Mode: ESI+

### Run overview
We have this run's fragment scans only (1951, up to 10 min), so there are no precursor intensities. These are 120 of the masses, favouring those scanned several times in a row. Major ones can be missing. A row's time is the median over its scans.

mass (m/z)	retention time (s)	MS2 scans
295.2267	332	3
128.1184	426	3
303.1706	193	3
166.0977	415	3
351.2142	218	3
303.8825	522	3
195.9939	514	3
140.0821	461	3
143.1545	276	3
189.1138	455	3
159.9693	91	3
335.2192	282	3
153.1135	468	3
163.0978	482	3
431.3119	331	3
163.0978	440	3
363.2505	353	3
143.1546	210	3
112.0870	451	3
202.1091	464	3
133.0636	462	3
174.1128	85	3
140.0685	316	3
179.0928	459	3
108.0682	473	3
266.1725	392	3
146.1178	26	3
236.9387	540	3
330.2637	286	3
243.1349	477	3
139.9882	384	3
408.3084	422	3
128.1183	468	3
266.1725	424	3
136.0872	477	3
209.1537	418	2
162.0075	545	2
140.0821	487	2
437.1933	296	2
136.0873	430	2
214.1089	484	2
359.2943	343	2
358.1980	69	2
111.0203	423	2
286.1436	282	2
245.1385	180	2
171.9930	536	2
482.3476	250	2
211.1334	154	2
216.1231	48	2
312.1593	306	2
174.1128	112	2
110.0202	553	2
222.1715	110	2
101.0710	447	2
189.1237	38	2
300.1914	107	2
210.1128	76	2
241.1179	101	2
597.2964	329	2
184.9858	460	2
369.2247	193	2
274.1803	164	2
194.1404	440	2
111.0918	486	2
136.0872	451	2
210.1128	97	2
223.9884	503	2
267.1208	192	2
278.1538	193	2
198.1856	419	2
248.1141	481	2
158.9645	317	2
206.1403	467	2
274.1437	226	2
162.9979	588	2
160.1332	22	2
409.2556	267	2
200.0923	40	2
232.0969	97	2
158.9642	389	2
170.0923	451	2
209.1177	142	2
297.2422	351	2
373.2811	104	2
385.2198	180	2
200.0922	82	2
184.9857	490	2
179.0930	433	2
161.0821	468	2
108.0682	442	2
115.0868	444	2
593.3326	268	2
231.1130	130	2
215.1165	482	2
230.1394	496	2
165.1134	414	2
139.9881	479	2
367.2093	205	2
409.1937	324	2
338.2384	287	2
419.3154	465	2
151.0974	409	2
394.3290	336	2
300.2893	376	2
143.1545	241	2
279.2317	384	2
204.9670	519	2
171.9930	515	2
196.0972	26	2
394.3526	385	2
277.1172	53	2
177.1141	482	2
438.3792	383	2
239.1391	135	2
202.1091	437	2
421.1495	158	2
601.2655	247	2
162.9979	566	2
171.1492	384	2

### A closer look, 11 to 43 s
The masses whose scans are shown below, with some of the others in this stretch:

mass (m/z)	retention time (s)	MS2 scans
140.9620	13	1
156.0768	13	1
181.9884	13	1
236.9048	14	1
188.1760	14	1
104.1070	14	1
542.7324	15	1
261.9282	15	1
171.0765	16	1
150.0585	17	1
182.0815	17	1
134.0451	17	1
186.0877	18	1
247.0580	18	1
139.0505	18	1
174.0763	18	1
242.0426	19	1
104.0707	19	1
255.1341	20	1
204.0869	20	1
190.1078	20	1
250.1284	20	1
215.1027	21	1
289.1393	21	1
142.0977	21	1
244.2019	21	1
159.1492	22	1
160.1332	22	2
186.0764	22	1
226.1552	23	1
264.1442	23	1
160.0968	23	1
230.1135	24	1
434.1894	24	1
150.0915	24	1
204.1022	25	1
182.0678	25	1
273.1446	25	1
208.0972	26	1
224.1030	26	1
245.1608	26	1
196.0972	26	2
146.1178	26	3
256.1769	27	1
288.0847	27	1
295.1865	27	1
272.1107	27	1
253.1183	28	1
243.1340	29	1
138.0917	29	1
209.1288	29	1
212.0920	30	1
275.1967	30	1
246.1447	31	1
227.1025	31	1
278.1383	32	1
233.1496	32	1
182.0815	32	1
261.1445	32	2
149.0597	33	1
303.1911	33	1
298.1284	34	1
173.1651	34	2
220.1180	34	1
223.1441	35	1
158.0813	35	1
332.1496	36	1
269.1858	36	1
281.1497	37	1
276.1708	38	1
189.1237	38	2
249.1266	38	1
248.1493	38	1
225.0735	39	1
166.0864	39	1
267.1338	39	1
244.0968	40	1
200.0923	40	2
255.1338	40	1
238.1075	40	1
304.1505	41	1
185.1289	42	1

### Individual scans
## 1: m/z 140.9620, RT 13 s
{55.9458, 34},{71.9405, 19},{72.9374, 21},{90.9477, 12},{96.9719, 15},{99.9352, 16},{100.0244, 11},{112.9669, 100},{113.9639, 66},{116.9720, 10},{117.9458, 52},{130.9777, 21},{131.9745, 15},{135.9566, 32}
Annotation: Likely inorganic or metal-containing ion. Estimated probability 0.80.

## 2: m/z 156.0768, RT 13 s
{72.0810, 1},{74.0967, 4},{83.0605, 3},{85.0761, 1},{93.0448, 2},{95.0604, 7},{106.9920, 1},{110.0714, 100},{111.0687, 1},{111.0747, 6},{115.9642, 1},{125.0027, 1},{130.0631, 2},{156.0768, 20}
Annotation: Best structure, with high confidence: histidine, NC(Cc1c[nH]cn1)C(=O)O (C6H9N3O2, [M+H]+). Estimated probability 0.91. Class: Carboxylic acids and derivatives.
Ranked candidates for C6H9N3O2 [M+H]+:
- histidine, NC(Cc1c[nH]cn1)C(=O)O, p=91%
- not listed, p=9%
Peak formulas, by exact mass:
- m/z 95.0604 C5H7N2+ (CH3NO2 lost)
- m/z 110.0714 C5H8N3+ histidine immonium
- m/z 156.0768 precursor

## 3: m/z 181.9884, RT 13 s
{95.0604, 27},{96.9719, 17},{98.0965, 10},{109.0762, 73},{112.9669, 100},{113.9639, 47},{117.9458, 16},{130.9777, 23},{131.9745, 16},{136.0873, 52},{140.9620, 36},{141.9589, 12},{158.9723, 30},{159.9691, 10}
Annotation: Likely inorganic or metal-containing ion. Estimated probability 0.80.

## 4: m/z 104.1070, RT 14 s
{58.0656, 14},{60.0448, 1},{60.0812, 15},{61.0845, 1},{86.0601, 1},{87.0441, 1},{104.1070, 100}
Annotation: Best structure, with high confidence: Choline, C[N+](C)(C)CCO (C5H14NO, [M]+). Estimated probability 0.97.
Ranked candidates for C5H14NO [M]+:
- Choline, C[N+](C)(C)CCO, p=97%
- not listed, p=3%
Peak formulas, by exact mass:
- m/z 58.0656 C3H8N+ dimethyliminium
- m/z 60.0448 C2H6NO+ (C3H8 lost)
- m/z 60.0812 C3H10N+ protonated trimethylamine
- m/z 104.1070 precursor

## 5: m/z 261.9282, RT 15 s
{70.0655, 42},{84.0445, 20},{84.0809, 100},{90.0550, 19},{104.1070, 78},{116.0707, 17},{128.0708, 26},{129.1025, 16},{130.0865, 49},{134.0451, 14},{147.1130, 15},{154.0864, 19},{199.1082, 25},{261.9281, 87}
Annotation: No formula scored well. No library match.

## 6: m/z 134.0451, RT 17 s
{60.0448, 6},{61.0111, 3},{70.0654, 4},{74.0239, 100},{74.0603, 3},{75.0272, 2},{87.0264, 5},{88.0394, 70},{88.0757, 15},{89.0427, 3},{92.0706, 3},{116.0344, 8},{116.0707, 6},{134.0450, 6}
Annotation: Aspartic acid, C4H7NO4, [M+H]+, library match (level 2). SMILES NC(CC(=O)O)C(=O)O. Compound class: Organic acids and derivatives > Carboxylic acids and derivatives.
Peak formulas, by exact mass:
- m/z 74.0239 C2H4NO2+ (C2H4O2 lost)
- m/z 88.0394 C3H6NO2+ (CH2O2 lost)
- m/z 116.0344 C4H6NO3+ (H2O lost)
- m/z 134.0450 precursor

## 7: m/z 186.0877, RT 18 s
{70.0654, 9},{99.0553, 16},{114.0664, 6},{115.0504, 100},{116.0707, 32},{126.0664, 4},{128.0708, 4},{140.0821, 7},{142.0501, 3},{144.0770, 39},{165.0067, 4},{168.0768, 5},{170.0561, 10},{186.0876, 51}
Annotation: Best ion formula, uncertain: C7H12N3O3+. Estimated probability 0.56.
Peak formulas, by exact mass:
- m/z 70.0654 C4H8N+
- m/z 99.0553 C4H7N2O+ (C3H5NO2 lost)
- m/z 114.0664 C4H8N3O+ (C3H4O2 lost)
- m/z 115.0504 C4H7N2O2+ (C3H5NO lost)
- m/z 116.0707 C5H10NO2+ (C2H2N2O lost)
- m/z 140.0821 C6H10N3O+ (CH2O2 lost)
- m/z 144.0770 C5H10N3O2+ (C2H2O lost)
- m/z 168.0768 C7H10N3O2+ (H2O lost)
- m/z 170.0561 C6H8N3O3+ (CH4 lost)
- m/z 186.0876 precursor

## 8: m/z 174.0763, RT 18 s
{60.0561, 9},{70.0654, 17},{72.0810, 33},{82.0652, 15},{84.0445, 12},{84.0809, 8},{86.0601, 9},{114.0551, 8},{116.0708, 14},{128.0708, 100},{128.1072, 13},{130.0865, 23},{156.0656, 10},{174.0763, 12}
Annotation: Likely formula C7H11NO4 ([M+H]+, ion C7H12NO4+). Estimated probability 0.93. Class: Carboxylic acids and derivatives.
Peak formulas, by exact mass:
- m/z 70.0654 C4H8N+
- m/z 72.0810 C4H10N+
- m/z 82.0652 C5H8N+ (C2H4O4 lost)
- m/z 84.0445 C4H6NO+ (C3H6O3 lost)
- m/z 84.0809 C5H10N+ (C2H2O4 lost)
- m/z 86.0601 C4H8NO+ (C3H4O3 lost)
- m/z 114.0551 C5H8NO2+ (C2H4O2 lost)
- m/z 116.0708 C5H10NO2+ (C2H2O2 lost)
- m/z 128.0708 C6H10NO2+ (CH2O2 lost)
- m/z 130.0865 C6H12NO2+ (CO2 lost)
- m/z 156.0656 C7H10NO3+ (H2O lost)
- m/z 174.0763 precursor

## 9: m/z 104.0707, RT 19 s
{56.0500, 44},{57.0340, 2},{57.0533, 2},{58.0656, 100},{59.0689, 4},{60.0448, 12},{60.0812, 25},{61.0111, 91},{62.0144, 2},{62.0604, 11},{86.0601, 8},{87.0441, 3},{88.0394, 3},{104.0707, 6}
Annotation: Likely formula C4H9NO2 ([M+H]+, ion C4H10NO2+). Estimated probability 0.96. Class: Carboxylic acids and derivatives.
Ranked candidates for C4H9NO2 [M+H]+:
- 2-aminobutyric acid, CCC(N)C(=O)O, p=10%
- N-Ethylglycine, CCNCC(=O)O, p=3%
- Dimethylglycine, CN(C)CC(=O)O, p=3%
- not listed, p=84%
Peak formulas, by exact mass:
- m/z 56.0500 C3H6N+ (CH4O2 lost)
- m/z 58.0656 C3H8N+ (CH2O2 lost)
- m/z 60.0448 C2H6NO+ (C2H4O lost)
- m/z 60.0812 C3H10N+ (CO2 lost)
- m/z 62.0604 C2H8NO+ (C2H2O lost)
- m/z 86.0601 C4H8NO+ (H2O lost)
- m/z 104.0707 precursor

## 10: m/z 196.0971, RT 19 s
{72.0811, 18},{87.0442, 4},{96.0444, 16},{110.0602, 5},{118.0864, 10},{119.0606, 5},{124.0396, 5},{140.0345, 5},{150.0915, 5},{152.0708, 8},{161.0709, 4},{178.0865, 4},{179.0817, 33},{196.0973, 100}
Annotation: Ion formula C10H14NO3+; adduct and structure open. Estimated probability 0.99.
Peak formulas, by exact mass:
- m/z 72.0811 C4H10N+
- m/z 87.0442 C4H7O2+
- m/z 96.0444 C5H6NO+
- m/z 110.0602 C6H8NO+ (C4H6O2 lost)
- m/z 124.0396 C6H6NO2+ (C4H8O lost)
- m/z 140.0345 C6H6NO3+ (C4H8 lost)
- m/z 150.0915 C9H12NO+ (CH2O2 lost)
- m/z 152.0708 C8H10NO2+ (C2H4O lost)
- m/z 178.0865 C10H12NO2+ (H2O lost)
- m/z 196.0973 precursor

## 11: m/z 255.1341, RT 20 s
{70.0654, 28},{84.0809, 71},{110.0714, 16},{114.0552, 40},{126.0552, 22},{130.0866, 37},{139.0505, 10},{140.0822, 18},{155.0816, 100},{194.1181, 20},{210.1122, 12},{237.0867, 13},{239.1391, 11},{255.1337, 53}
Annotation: Likely formula C12H18N2O4 ([M+H]+, ion C12H19N2O4+). Estimated probability 0.92. Class: Carboxylic acids and derivatives.
Ranked candidates for C12H18N2O4 [M+H]+:
- Pyridosine, Cc1cc(=O)c(O)cn1CCCCC(N)C(=O)O, p=11%
- Furosine, NC(CCCCNCC(=O)c1ccco1)C(=O)O, p=6%
- not listed, p=83%
Peak formulas, by exact mass:
- m/z 70.0654 C4H8N+
- m/z 84.0809 C5H10N+
- m/z 114.0552 C5H8NO2+
- m/z 126.0552 C6H8NO2+
- m/z 130.0866 C6H12NO2+
- m/z 139.0505 C6H7N2O2+
- m/z 155.0816 C7H11N2O2+
- m/z 194.1181 C11H16NO2+ (CH3NO2 lost)
- m/z 210.1122 C11H16NO3+ (CH3NO lost)
- m/z 255.1337 precursor

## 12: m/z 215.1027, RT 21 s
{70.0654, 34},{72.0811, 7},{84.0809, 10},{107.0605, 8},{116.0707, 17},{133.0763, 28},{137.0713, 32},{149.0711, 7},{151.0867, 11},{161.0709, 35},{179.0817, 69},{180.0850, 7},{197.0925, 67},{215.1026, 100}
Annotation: Likely formula C9H14N2O4 ([M+H]+, ion C9H15N2O4+). Estimated probability 1.00.
Peak formulas, by exact mass:
- m/z 70.0654 C4H8N+
- m/z 72.0811 C4H10N+
- m/z 84.0809 C5H10N+
- m/z 107.0605 C6H7N2+
- m/z 116.0707 C5H10NO2+ (C4H5NO2 lost)
- m/z 133.0763 C8H9N2+
- m/z 137.0713 C7H9N2O+ (C2H6O3 lost)
- m/z 149.0711 C8H9N2O+
- m/z 151.0867 C8H11N2O+ (CH2O2 + H2O lost)
- m/z 161.0709 C9H9N2O+ (3 H2O lost)
- m/z 179.0817 C9H11N2O2+ (2 H2O lost)
- m/z 197.0925 C9H13N2O3+ (H2O lost)
- m/z 215.1026 precursor

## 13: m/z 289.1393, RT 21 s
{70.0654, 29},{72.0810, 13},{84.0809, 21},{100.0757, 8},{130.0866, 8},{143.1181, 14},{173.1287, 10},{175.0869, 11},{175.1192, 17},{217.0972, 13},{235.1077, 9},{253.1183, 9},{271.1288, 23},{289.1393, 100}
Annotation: Likely formula C12H20N2O6 ([M+H]+, ion C12H21N2O6+). Estimated probability 0.72.
Ranked candidates for C12H20N2O6 [M+H]+:
- 4-[6-(2,3,4-trihydroxybutyl)pyrazin-2-yl]butane-1,2,3-triol, OCC(O)C(O)Cc1cncc(CC(O)C(O)CO)n1, p=10%
- 4-[5-(2,3,4-trihydroxybutyl)pyrazin-2-yl]butane-1,2,3-triol, OCC(O)C(O)Cc1cnc(CC(O)C(O)CO)cn1 (in silico), p=5%
- 1-[5-(3,4-dihydroxybutyl)pyrazin-2-yl]butane-1,2,3,4-tetrol, OCC(O)CCc1cnc(C(O)C(O)C(O)CO)cn1, p=5%
- OCC(O)CC(O)c1cnc(CC(O)C(O)CO)cn1, p=4%
- not listed, p=76%
Peak formulas, by exact mass:
- m/z 70.0654 C4H8N+
- m/z 72.0810 C4H10N+
- m/z 84.0809 C5H10N+
- m/z 100.0757 C5H10NO+
- m/z 130.0866 C6H12NO2+
- m/z 143.1181 C7H15N2O+
- m/z 173.1287 C8H17N2O2+
- m/z 175.0869 C10H11N2O+
- m/z 217.0972 C12H13N2O2+
- m/z 235.1077 C12H15N2O3+ (3 H2O lost)
- m/z 253.1183 C12H17N2O4+ (2 H2O lost)
- m/z 271.1288 C12H19N2O5+ (H2O lost)
- m/z 289.1393 precursor

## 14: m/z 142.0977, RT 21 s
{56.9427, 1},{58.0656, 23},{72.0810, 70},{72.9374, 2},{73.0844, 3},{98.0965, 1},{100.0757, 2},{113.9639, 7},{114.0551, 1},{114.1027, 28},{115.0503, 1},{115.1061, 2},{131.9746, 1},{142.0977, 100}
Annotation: Ion formula C6H12N3O+; adduct and structure open. Estimated probability 0.95.
Ranked candidates for C6H11N3O [M+H]+:
- 2-imino-1,5,5-trimethylimidazolidin-4-one, CN1C(=N)NC(=O)C1(C)C, p=31%
- not listed, p=69%
Peak formulas, by exact mass:
- m/z 58.0656 C3H8N+ (C3H4N2O lost)
- m/z 72.0810 C4H10N+ (C2H2N2O lost)
- m/z 114.1027 C5H12N3+ (CO lost)
- m/z 142.0977 precursor

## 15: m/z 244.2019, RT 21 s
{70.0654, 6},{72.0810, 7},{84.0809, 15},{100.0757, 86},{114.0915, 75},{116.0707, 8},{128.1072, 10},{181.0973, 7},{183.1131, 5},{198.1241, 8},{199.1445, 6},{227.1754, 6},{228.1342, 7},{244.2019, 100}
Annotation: Ion formula C12H26N3O2+; adduct and structure open. Estimated probability 1.00. Class: Carboxylic acids and derivatives.
Peak formulas, by exact mass:
- m/z 70.0654 C4H8N+
- m/z 72.0810 C4H10N+
- m/z 84.0809 C5H10N+
- m/z 100.0757 C5H10NO+
- m/z 114.0915 C6H12NO+
- m/z 116.0707 C5H10NO2+
- m/z 128.1072 C7H14NO+
- m/z 199.1445 C10H19N2O2+ (C2H7N lost)
- m/z 227.1754 C12H23N2O2+ (NH3 lost)
- m/z 244.2019 precursor

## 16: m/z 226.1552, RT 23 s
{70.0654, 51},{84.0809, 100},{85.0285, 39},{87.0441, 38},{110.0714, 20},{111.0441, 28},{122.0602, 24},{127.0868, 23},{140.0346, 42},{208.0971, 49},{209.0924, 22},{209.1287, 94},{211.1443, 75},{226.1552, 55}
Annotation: Losses from the precursor: NH3 to 209.1287. Ranked ion formulas (unconfirmed): C11H20N3O2+, score 0.85. Top candidate: [M+H]+ of C11H19N3O2. Assuming C11H20N3O2+: assigned product ions: 209.1287 C11H17N2O2+, 127.0868 C6H11N2O+, 122.0602 C7H8NO+, 111.0441 C6H7O2+, 110.0714 C5H8N3+, 87.0441 C4H7O2+, 85.0285 C4H5O2+, 84.0809 C5H10N+, 70.0654 C4H8N+. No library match.

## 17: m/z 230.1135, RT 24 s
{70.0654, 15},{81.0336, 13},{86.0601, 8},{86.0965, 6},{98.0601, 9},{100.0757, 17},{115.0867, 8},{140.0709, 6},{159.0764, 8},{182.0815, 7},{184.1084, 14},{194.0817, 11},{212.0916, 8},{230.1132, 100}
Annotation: Likely formula C9H15N3O4 ([M+H]+, ion C9H16N3O4+). Estimated probability 0.77.
Peak formulas, by exact mass:
- m/z 70.0654 C4H8N+
- m/z 81.0336 C5H5O+
- m/z 86.0601 C4H8NO+
- m/z 86.0965 C5H12N+
- m/z 98.0601 C5H8NO+
- m/z 100.0757 C5H10NO+
- m/z 115.0867 C5H11N2O+
- m/z 140.0709 C7H10NO2+ (C2H6N2O2 lost)
- m/z 159.0764 C6H11N2O3+ (C3H5NO lost)
- m/z 184.1084 C8H14N3O2+ (CH2O2 lost)
- m/z 230.1132 precursor

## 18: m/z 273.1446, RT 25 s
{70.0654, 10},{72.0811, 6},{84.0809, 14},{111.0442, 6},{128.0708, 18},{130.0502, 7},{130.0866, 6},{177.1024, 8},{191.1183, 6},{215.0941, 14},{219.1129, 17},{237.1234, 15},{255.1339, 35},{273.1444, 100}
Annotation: Likely formula C12H20N2O5 ([M+H]+, ion C12H21N2O5+). Estimated probability 0.94. Class: Diazines.
Ranked candidates for C12H20N2O5 [M+H]+:
- 4-[5-(3,4-dihydroxybutyl)pyrazin-2-yl]butane-1,2,3-triol, OCC(O)CCc1cnc(CC(O)C(O)CO)cn1, p=6%
- 1-[6-(4-hydroxybutyl)pyrazin-2-yl]butane-1,2,3,4-tetrol, OCCCCc1cncc(C(O)C(O)C(O)CO)n1, p=5%
- not listed, p=89%
Peak formulas, by exact mass:
- m/z 70.0654 C4H8N+
- m/z 72.0811 C4H10N+
- m/z 84.0809 C5H10N+
- m/z 111.0442 C6H7O2+
- m/z 128.0708 C6H10NO2+
- m/z 130.0502 C5H8NO3+
- m/z 130.0866 C6H12NO2+
- m/z 177.1024 C10H13N2O+
- m/z 191.1183 C11H15N2O+
- m/z 219.1129 C12H15N2O2+ (3 H2O lost)
- m/z 237.1234 C12H17N2O3+ (2 H2O lost)
- m/z 255.1339 C12H19N2O4+ (H2O lost)
- m/z 273.1444 precursor

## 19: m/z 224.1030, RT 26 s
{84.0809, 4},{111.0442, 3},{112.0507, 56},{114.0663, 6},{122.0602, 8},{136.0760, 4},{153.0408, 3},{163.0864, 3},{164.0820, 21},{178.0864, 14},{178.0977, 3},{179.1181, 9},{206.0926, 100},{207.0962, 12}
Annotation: Likely formula C10H13N3O3 ([M+H]+, ion C10H14N3O3+). Estimated probability 0.79.
Peak formulas, by exact mass:
- m/z 112.0507 C4H6N3O+
- m/z 114.0663 C4H8N3O+
- m/z 122.0602 C7H8NO+
- m/z 164.0820 C8H10N3O+ (C2H4O2 lost)
- m/z 206.0926 C10H12N3O2+ (H2O lost)

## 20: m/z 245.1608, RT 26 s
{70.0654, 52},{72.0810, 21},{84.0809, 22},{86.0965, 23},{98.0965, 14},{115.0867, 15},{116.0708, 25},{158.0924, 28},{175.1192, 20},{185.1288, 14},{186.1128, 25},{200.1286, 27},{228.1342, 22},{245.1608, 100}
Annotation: Likely formula C10H20N4O3 ([M+H]+, ion C10H21N4O3+). Estimated probability 0.87. Class: Carboxylic acids and derivatives.
Ranked candidates for C10H20N4O3 [M+H]+:
- C4:0 N-Acyl Arginine, CCCC(=O)NC(CCCNC(=N)N)C(=O)O (in silico), p=7%
- CC(C)C(=O)NC(CCCNC(=N)N)C(=O)O (in silico), p=4%
- not listed, p=89%
Peak formulas, by exact mass:
- m/z 70.0654 C4H8N+
- m/z 72.0810 C4H10N+
- m/z 84.0809 C5H10N+
- m/z 86.0965 C5H12N+
- m/z 98.0965 C6H12N+
- m/z 115.0867 C5H11N2O+
- m/z 116.0708 C5H10NO2+
- m/z 158.0924 C6H12N3O2+ (C4H9NO lost)
- m/z 175.1192 C6H15N4O2+ (C4H6O lost)
- m/z 185.1288 C9H17N2O2+ (CH4N2O lost)
- m/z 186.1128 C9H16NO3+ (CH5N3 lost)
- m/z 228.1342 C10H18N3O3+ (NH3 lost)
- m/z 245.1608 precursor

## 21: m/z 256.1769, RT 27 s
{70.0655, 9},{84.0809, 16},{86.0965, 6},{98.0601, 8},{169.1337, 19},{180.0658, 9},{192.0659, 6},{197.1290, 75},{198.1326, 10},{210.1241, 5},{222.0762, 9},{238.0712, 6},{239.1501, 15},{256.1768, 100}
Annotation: Likely formula C11H21N5O2 ([M+H]+, ion C11H22N5O2+). Estimated probability 0.92. Class: Carboxylic acids and derivatives.
Ranked candidates for C11H21N5O2 [M+H]+:
- CC(C)C1NC(=O)C(CCCNC(=N)N)NC1=O (in silico), p=18%
- not listed, p=82%
Peak formulas, by exact mass:
- m/z 70.0655 C4H8N+
- m/z 84.0809 C5H10N+
- m/z 86.0965 C5H12N+
- m/z 98.0601 C5H8NO+
- m/z 169.1337 C9H17N2O+ (C2H5N3O lost)
- m/z 197.1290 C10H17N2O2+ (CH5N3 lost)
- m/z 210.1241 C10H16N3O2+ (CH6N2 lost)
- m/z 239.1501 C11H19N4O2+ (NH3 lost)
- m/z 256.1768 precursor

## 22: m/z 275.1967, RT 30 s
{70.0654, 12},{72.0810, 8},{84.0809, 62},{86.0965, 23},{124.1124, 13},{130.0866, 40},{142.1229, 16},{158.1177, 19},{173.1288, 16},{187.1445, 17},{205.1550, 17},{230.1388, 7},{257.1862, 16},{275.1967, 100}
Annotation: Likely formula C13H26N2O4 ([M+H]+, ion C13H27N2O4+). Estimated probability 0.95. Class: Carboxylic acids and derivatives.
Ranked candidates for C13H26N2O4 [M+H]+:
- CCCC(=O)NC(CCCCNCC(C)O)C(=O)O (in silico), p=13%
- not listed, p=87%
Peak formulas, by exact mass:
- m/z 70.0654 C4H8N+
- m/z 72.0810 C4H10N+
- m/z 84.0809 C5H10N+
- m/z 86.0965 C5H12N+
- m/z 124.1124 C8H14N+
- m/z 130.0866 C6H12NO2+
- m/z 142.1229 C8H16NO+
- m/z 158.1177 C8H16NO2+
- m/z 173.1288 C8H17N2O2+
- m/z 187.1445 C9H19N2O2+ (C4H8O2 lost)
- m/z 205.1550 C9H21N2O3+ (C4H6O lost)
- m/z 230.1388 C11H20NO4+ (C2H7N lost)
- m/z 257.1862 C13H25N2O3+ (H2O lost)
- m/z 275.1967 precursor

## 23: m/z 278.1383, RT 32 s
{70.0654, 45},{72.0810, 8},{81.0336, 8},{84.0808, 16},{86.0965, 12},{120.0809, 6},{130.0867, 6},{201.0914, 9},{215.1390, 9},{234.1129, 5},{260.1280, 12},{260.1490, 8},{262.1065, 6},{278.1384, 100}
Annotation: Best ion formula, uncertain: C15H20NO4+. Estimated probability 0.69.
Peak formulas, by exact mass:
- m/z 70.0654 C4H8N+
- m/z 72.0810 C4H10N+
- m/z 81.0336 C5H5O+
- m/z 84.0808 C5H10N+
- m/z 86.0965 C5H12N+
- m/z 120.0809 C8H10N+
- m/z 130.0867 C6H12NO2+
- m/z 201.0914 C13H13O2+ (C2H7NO2 lost)
- m/z 234.1129 C13H16NO3+ (C2H4O lost)
- m/z 260.1280 C15H18NO3+ (H2O lost)
- m/z 278.1384 precursor

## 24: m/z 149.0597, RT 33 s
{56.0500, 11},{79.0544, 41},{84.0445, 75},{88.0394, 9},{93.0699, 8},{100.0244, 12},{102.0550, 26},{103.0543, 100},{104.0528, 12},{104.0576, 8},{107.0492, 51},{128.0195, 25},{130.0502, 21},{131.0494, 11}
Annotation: Likely formula C9H8O2 ([M+H]+, ion C9H9O2+). Estimated probability 0.98.
Peak formulas, by exact mass:
- m/z 79.0544 C6H7+ (C3H2O2 lost)
- m/z 93.0699 C7H9+ (C2O2 lost)
- m/z 103.0543 C8H7+ (CH2O2 lost)
- m/z 107.0492 C7H7O+ (C2H2O lost)
- m/z 131.0494 C9H7O+ (H2O lost)

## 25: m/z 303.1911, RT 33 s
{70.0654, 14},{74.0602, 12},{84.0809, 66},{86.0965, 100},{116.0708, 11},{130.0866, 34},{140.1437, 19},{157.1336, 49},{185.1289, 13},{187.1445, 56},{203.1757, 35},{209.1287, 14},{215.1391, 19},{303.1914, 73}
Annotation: Ion formula C14H27N2O5+; adduct and structure open. A better scan would help confirm this. Estimated probability 0.92.
Peak formulas, by exact mass:
- m/z 70.0654 C4H8N+
- m/z 74.0602 C3H8NO+
- m/z 84.0809 C5H10N+
- m/z 86.0965 C5H12N+
- m/z 116.0708 C5H10NO2+
- m/z 130.0866 C6H12NO2+
- m/z 140.1437 C9H18N+
- m/z 157.1336 C8H17N2O+
- m/z 185.1289 C9H17N2O2+
- m/z 187.1445 C9H19N2O2+
- m/z 203.1757 C10H23N2O2+
- m/z 209.1287 C11H17N2O2+
- m/z 215.1391 C10H19N2O3+ (C4H8O2 lost)
- m/z 303.1914 precursor

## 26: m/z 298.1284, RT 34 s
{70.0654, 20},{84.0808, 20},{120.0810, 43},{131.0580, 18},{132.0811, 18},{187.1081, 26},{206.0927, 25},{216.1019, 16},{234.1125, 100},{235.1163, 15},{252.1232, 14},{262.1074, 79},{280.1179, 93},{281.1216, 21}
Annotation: Likely formula C14H19NO6 ([M+H]+, ion C14H20NO6+). Estimated probability 0.94. Class: Carboxylic acids and derivatives.
Ranked candidates for C14H19NO6 [M+H]+:
- O=C(O)C(Cc1ccccc1)NCC1(O)OCC(O)C1O, p=24%
- O=C(O)C(Cc1ccccc1)NCC(=O)C(O)C(O)CO, p=19%
- not listed, p=57%
Peak formulas, by exact mass:
- m/z 70.0654 C4H8N+
- m/z 84.0808 C5H10N+
- m/z 120.0810 C8H10N+
- m/z 132.0811 C9H10N+
- m/z 216.1019 C13H14NO2+
- m/z 234.1125 C13H16NO3+ (CH2O2 + H2O lost)
- m/z 252.1232 C13H18NO4+ (CH2O2 lost)
- m/z 262.1074 C14H16NO4+ (2 H2O lost)
- m/z 280.1179 C14H18NO5+ (H2O lost)

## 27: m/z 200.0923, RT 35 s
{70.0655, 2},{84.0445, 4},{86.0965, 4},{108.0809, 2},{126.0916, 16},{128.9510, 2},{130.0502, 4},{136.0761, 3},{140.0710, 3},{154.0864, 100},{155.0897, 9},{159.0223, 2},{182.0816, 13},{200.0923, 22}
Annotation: Ion formula C9H14NO4+; adduct and structure open. Estimated probability 1.00. Class: Carboxylic acids and derivatives.
Peak formulas, by exact mass:
- m/z 84.0445 C4H6NO+
- m/z 86.0965 C5H12N+
- m/z 126.0916 C7H12NO+ (C2H2O3 lost)
- m/z 130.0502 C5H8NO3+ (C4H6O lost)
- m/z 154.0864 C8H12NO2+ (CH2O2 lost)
- m/z 182.0816 C9H12NO3+ (H2O lost)
- m/z 200.0923 precursor

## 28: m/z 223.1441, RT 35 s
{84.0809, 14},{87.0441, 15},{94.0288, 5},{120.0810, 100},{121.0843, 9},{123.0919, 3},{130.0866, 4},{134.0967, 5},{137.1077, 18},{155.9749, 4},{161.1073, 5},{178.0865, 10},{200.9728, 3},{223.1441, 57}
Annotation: Ion formula C12H19N2O2+; adduct and structure open. Estimated probability 0.97.
Peak formulas, by exact mass:
- m/z 84.0809 C5H10N+
- m/z 87.0441 C4H7O2+
- m/z 94.0288 C5H4NO+
- m/z 120.0810 C8H10N+
- m/z 134.0967 C9H12N+ (C3H7NO2 lost)
- m/z 137.1077 C8H13N2+ (C4H6O2 lost)
- m/z 161.1073 C10H13N2+ (C2H6O2 lost)
- m/z 178.0865 C10H12NO2+ (C2H7N lost)
- m/z 223.1441 precursor

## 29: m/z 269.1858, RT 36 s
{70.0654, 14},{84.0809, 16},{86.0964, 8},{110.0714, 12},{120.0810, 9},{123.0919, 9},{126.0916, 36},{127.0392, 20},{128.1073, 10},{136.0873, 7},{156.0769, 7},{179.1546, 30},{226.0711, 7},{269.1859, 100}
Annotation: Fragments with one fitting formula: 128.1073 C7H14NO+, 127.0392 C6H7O3+, 126.0916 C7H12NO+, 123.0919 C7H11N2+, 120.0810 C8H10N+, 86.0964 C5H12N+, 84.0809 C5H10N+, 70.0654 C4H8N+. Often a marker: 120.0810 (phenylalanine immonium), 86.0964 (leucine or isoleucine immonium), 84.0809 (lysine or pipecolate immonium); isomers are possible. No formula scored well. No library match.

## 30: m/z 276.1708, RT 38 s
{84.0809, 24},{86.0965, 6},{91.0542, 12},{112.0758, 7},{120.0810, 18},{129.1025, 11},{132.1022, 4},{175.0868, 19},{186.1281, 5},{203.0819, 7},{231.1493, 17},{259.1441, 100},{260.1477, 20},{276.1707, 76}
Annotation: Ion formula C15H22N3O2+; adduct and structure open. Estimated probability 1.00. Class: Carboxylic acids and derivatives.
Ranked candidates for C15H21N3O2 [M+H]+:
- 3-(4-aminobutyl)-6-benzylpiperazine-2,5-dione, NCCCCC1NC(=O)C(Cc2ccccc2)NC1=O, p=41%
- not listed, p=59%
Peak formulas, by exact mass:
- m/z 84.0809 C5H10N+
- m/z 86.0965 C5H12N+
- m/z 91.0542 C7H7+
- m/z 112.0758 C6H10NO+
- m/z 120.0810 C8H10N+
- m/z 129.1025 C6H13N2O+
- m/z 132.1022 C6H14NO2+
- m/z 175.0868 C10H11N2O+
- m/z 186.1281 C13H16N+ (C2H6N2O2 lost)
- m/z 203.0819 C11H11N2O2+ (C4H11N lost)
- m/z 231.1493 C14H19N2O+ (CH3NO lost)
- m/z 259.1441 C15H19N2O2+ (NH3 lost)
- m/z 276.1707 precursor

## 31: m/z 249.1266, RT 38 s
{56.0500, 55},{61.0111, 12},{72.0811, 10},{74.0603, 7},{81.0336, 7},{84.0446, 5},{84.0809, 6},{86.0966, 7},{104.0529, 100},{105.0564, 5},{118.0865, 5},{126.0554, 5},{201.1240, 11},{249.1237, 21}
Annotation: C10H20N2O3S, seen as [M+H]+. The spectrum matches met-val, O=C(NC(C(=O)O)C(C)C)C(N)CCSC (MSI level 2). Stereochemistry is not determined. Class: Organic acids and derivatives / Carboxylic acids and derivatives.
Peak formulas, by exact mass:
- m/z 56.0500 C3H6N+
- m/z 61.0111 C2H5S+
- m/z 72.0811 C4H10N+ valine immonium
- m/z 74.0603 C3H8NO+
- m/z 84.0446 C4H6NO+
- m/z 84.0809 C5H10N+
- m/z 86.0966 C5H12N+
- m/z 104.0529 C4H10NS+
- m/z 118.0865 C5H12NO2+
- m/z 201.1240 C9H17N2O3+ (CH4S lost)

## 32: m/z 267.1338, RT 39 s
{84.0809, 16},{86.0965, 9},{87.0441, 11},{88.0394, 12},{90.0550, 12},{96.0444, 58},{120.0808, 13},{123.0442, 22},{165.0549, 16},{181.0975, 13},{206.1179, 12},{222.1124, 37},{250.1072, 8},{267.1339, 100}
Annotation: Ion formula C13H19N2O4+; adduct and structure open. Estimated probability 0.92.
Peak formulas, by exact mass:
- m/z 84.0809 C5H10N+
- m/z 86.0965 C5H12N+
- m/z 87.0441 C4H7O2+
- m/z 88.0394 C3H6NO2+
- m/z 90.0550 C3H8NO2+
- m/z 96.0444 C5H6NO+
- m/z 120.0808 C8H10N+
- m/z 123.0442 C7H7O2+
- m/z 165.0549 C9H9O3+
- m/z 181.0975 C9H13N2O2+ (C4H6O2 lost)
- m/z 206.1179 C12H16NO2+ (CH3NO2 lost)
- m/z 222.1124 C12H16NO3+ (CH3NO lost)
- m/z 250.1072 C13H16NO4+ (NH3 lost)
- m/z 267.1339 precursor

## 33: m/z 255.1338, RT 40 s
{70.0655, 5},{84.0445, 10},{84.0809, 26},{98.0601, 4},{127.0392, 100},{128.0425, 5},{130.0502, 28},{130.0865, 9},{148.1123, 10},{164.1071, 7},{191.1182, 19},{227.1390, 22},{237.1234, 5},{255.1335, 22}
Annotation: Ion formula C12H19N2O4+; adduct and structure open. Estimated probability 0.96. Class: Carboxylic acids and derivatives.
Peak formulas, by exact mass:
- m/z 70.0655 C4H8N+
- m/z 84.0445 C4H6NO+
- m/z 84.0809 C5H10N+
- m/z 127.0392 C6H7O3+
- m/z 130.0502 C5H8NO3+
- m/z 130.0865 C6H12NO2+
- m/z 148.1123 C10H14N+
- m/z 164.1071 C10H14NO+ (C2H5NO3 lost)
- m/z 191.1182 C11H15N2O+ (CH2O2 + H2O lost)
- m/z 227.1390 C11H19N2O3+ (CO lost)
- m/z 237.1234 C12H17N2O3+ (H2O lost)
- m/z 255.1335 precursor

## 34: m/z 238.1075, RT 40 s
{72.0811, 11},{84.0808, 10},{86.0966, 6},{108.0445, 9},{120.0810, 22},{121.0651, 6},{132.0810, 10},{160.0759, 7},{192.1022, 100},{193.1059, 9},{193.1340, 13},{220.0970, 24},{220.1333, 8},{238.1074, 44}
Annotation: Likely formula C12H15NO4 ([M+H]+, ion C12H16NO4+). Estimated probability 0.95.
Peak formulas, by exact mass:
- m/z 72.0811 C4H10N+
- m/z 84.0808 C5H10N+
- m/z 86.0966 C5H12N+
- m/z 108.0445 C6H6NO+
- m/z 120.0810 C8H10N+
- m/z 121.0651 C8H9O+
- m/z 132.0810 C9H10N+
- m/z 160.0759 C10H10NO+ (C2H6O3 lost)
- m/z 192.1022 C11H14NO2+ (CH2O2 lost)
- m/z 220.0970 C12H14NO3+ (H2O lost)
- m/z 238.1074 precursor

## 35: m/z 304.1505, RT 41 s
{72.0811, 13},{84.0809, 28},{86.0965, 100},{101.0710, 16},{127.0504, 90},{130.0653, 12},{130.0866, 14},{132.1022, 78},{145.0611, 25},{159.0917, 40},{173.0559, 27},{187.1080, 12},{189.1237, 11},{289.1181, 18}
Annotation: Likely formula C12H21N3O6 ([M+H]+, ion C12H22N3O6+). Estimated probability 0.98.
Ranked candidates for C12H21N3O6 [M+H]+:
- Gly-Asp-Ile, CCC(C)C(NC(=O)C(CC(=O)O)NC(=O)CN)C(=O)O, p=15%
- Gly-Asp-Leu, CC(C)CC(NC(=O)C(CC(=O)O)NC(=O)CN)C(=O)O, p=7%
- Asp-Gly-Leu, CC(C)CC(NC(=O)CNC(=O)C(N)CC(=O)O)C(=O)O, p=4%
- not listed, p=74%
Peak formulas, by exact mass:
- m/z 72.0811 C4H10N+
- m/z 84.0809 C5H10N+
- m/z 86.0965 C5H12N+
- m/z 101.0710 C4H9N2O+
- m/z 127.0504 C5H7N2O2+
- m/z 130.0653 C9H8N+
- m/z 130.0866 C6H12NO2+
- m/z 132.1022 C6H14NO2+
- m/z 145.0611 C5H9N2O3+
- m/z 159.0917 C10H11N2+
- m/z 173.0559 C6H9N2O4+
- m/z 187.1080 C8H15N2O3+
- m/z 189.1237 C8H17N2O3+

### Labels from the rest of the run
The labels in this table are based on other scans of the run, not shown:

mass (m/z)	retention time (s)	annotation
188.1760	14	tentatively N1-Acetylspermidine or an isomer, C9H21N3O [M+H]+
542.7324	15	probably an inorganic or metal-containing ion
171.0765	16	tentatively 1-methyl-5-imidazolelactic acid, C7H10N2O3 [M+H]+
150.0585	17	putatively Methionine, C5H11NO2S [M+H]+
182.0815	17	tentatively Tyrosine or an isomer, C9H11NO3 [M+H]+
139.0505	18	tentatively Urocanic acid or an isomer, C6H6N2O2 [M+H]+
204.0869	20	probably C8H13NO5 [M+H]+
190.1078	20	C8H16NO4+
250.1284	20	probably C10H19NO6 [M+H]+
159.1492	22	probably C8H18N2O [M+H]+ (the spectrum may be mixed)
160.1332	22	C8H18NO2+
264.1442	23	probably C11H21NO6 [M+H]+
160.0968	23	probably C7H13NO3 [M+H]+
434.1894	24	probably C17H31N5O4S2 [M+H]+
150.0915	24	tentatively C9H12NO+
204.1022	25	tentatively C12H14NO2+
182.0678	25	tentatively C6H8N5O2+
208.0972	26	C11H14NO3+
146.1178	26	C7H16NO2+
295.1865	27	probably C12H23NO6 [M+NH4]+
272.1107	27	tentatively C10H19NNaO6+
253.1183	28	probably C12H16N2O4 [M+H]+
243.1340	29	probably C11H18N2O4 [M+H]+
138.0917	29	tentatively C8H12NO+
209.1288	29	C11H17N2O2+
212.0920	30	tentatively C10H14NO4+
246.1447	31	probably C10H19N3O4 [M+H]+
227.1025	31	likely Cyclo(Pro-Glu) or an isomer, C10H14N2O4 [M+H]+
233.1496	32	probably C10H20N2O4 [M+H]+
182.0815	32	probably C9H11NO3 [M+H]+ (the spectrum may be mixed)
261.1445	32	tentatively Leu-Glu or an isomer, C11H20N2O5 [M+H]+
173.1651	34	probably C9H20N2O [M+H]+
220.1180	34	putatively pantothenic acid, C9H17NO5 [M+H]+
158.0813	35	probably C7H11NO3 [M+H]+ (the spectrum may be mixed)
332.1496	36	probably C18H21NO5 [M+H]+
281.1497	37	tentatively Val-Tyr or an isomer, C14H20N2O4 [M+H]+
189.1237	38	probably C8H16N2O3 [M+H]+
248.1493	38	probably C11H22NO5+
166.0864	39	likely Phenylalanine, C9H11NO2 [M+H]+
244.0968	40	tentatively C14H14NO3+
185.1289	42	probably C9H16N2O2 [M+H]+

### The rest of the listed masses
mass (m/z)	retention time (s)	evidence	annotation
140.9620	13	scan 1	probably an inorganic or metal-containing ion
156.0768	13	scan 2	histidine, C6H9N3O2 [M+H]+
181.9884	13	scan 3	probably an inorganic or metal-containing ion
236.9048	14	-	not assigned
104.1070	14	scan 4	Choline, C5H14NO [M]+
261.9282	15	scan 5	not assigned
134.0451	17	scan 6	putatively Aspartic acid, C4H7NO4 [M+H]+
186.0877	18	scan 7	tentatively C7H12N3O3+
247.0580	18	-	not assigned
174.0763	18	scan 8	probably C7H11NO4 [M+H]+
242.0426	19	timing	probably [M+K]+ of the molecule that gives 204.0869 (C8H13NO5)
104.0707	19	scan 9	probably C4H9NO2 [M+H]+
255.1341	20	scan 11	probably C12H18N2O4 [M+H]+
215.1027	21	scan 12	probably C9H14N2O4 [M+H]+
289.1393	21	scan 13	probably C12H20N2O6 [M+H]+
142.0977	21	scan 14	C6H12N3O+
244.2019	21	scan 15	C12H26N3O2+
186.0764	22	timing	probably [M+H-H2O]+ of the molecule that gives 204.0869 (C8H13NO5)
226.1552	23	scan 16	not assigned
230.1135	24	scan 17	probably C9H15N3O4 [M+H]+
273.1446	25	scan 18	probably C12H20N2O5 [M+H]+
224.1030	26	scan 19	probably C10H13N3O3 [M+H]+
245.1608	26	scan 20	probably C10H20N4O3 [M+H]+
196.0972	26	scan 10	C10H14NO3+
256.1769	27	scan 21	probably C11H21N5O2 [M+H]+
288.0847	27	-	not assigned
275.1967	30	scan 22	probably C13H26N2O4 [M+H]+
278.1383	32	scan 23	tentatively C15H20NO4+
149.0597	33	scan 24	probably C9H8O2 [M+H]+
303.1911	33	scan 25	probably C14H27N2O5+
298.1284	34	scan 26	probably C14H19NO6 [M+H]+
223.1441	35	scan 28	C12H19N2O2+
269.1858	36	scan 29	not assigned
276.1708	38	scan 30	C15H22N3O2+
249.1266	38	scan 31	putatively met-val, C10H20N2O3S [M+H]+
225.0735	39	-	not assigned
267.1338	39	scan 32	C13H19N2O4+
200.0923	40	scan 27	C9H14NO4+
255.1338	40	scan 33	C12H19N2O4+
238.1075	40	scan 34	probably C12H15NO4 [M+H]+
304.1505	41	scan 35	probably C12H21N3O6 [M+H]+

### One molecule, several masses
- At 20 s, 3 masses probably come from one molecule, C8H13NO5: 204.0869 [M+H]+, 242.0426 [M+K]+ and 186.0764 [M+H-H2O]+.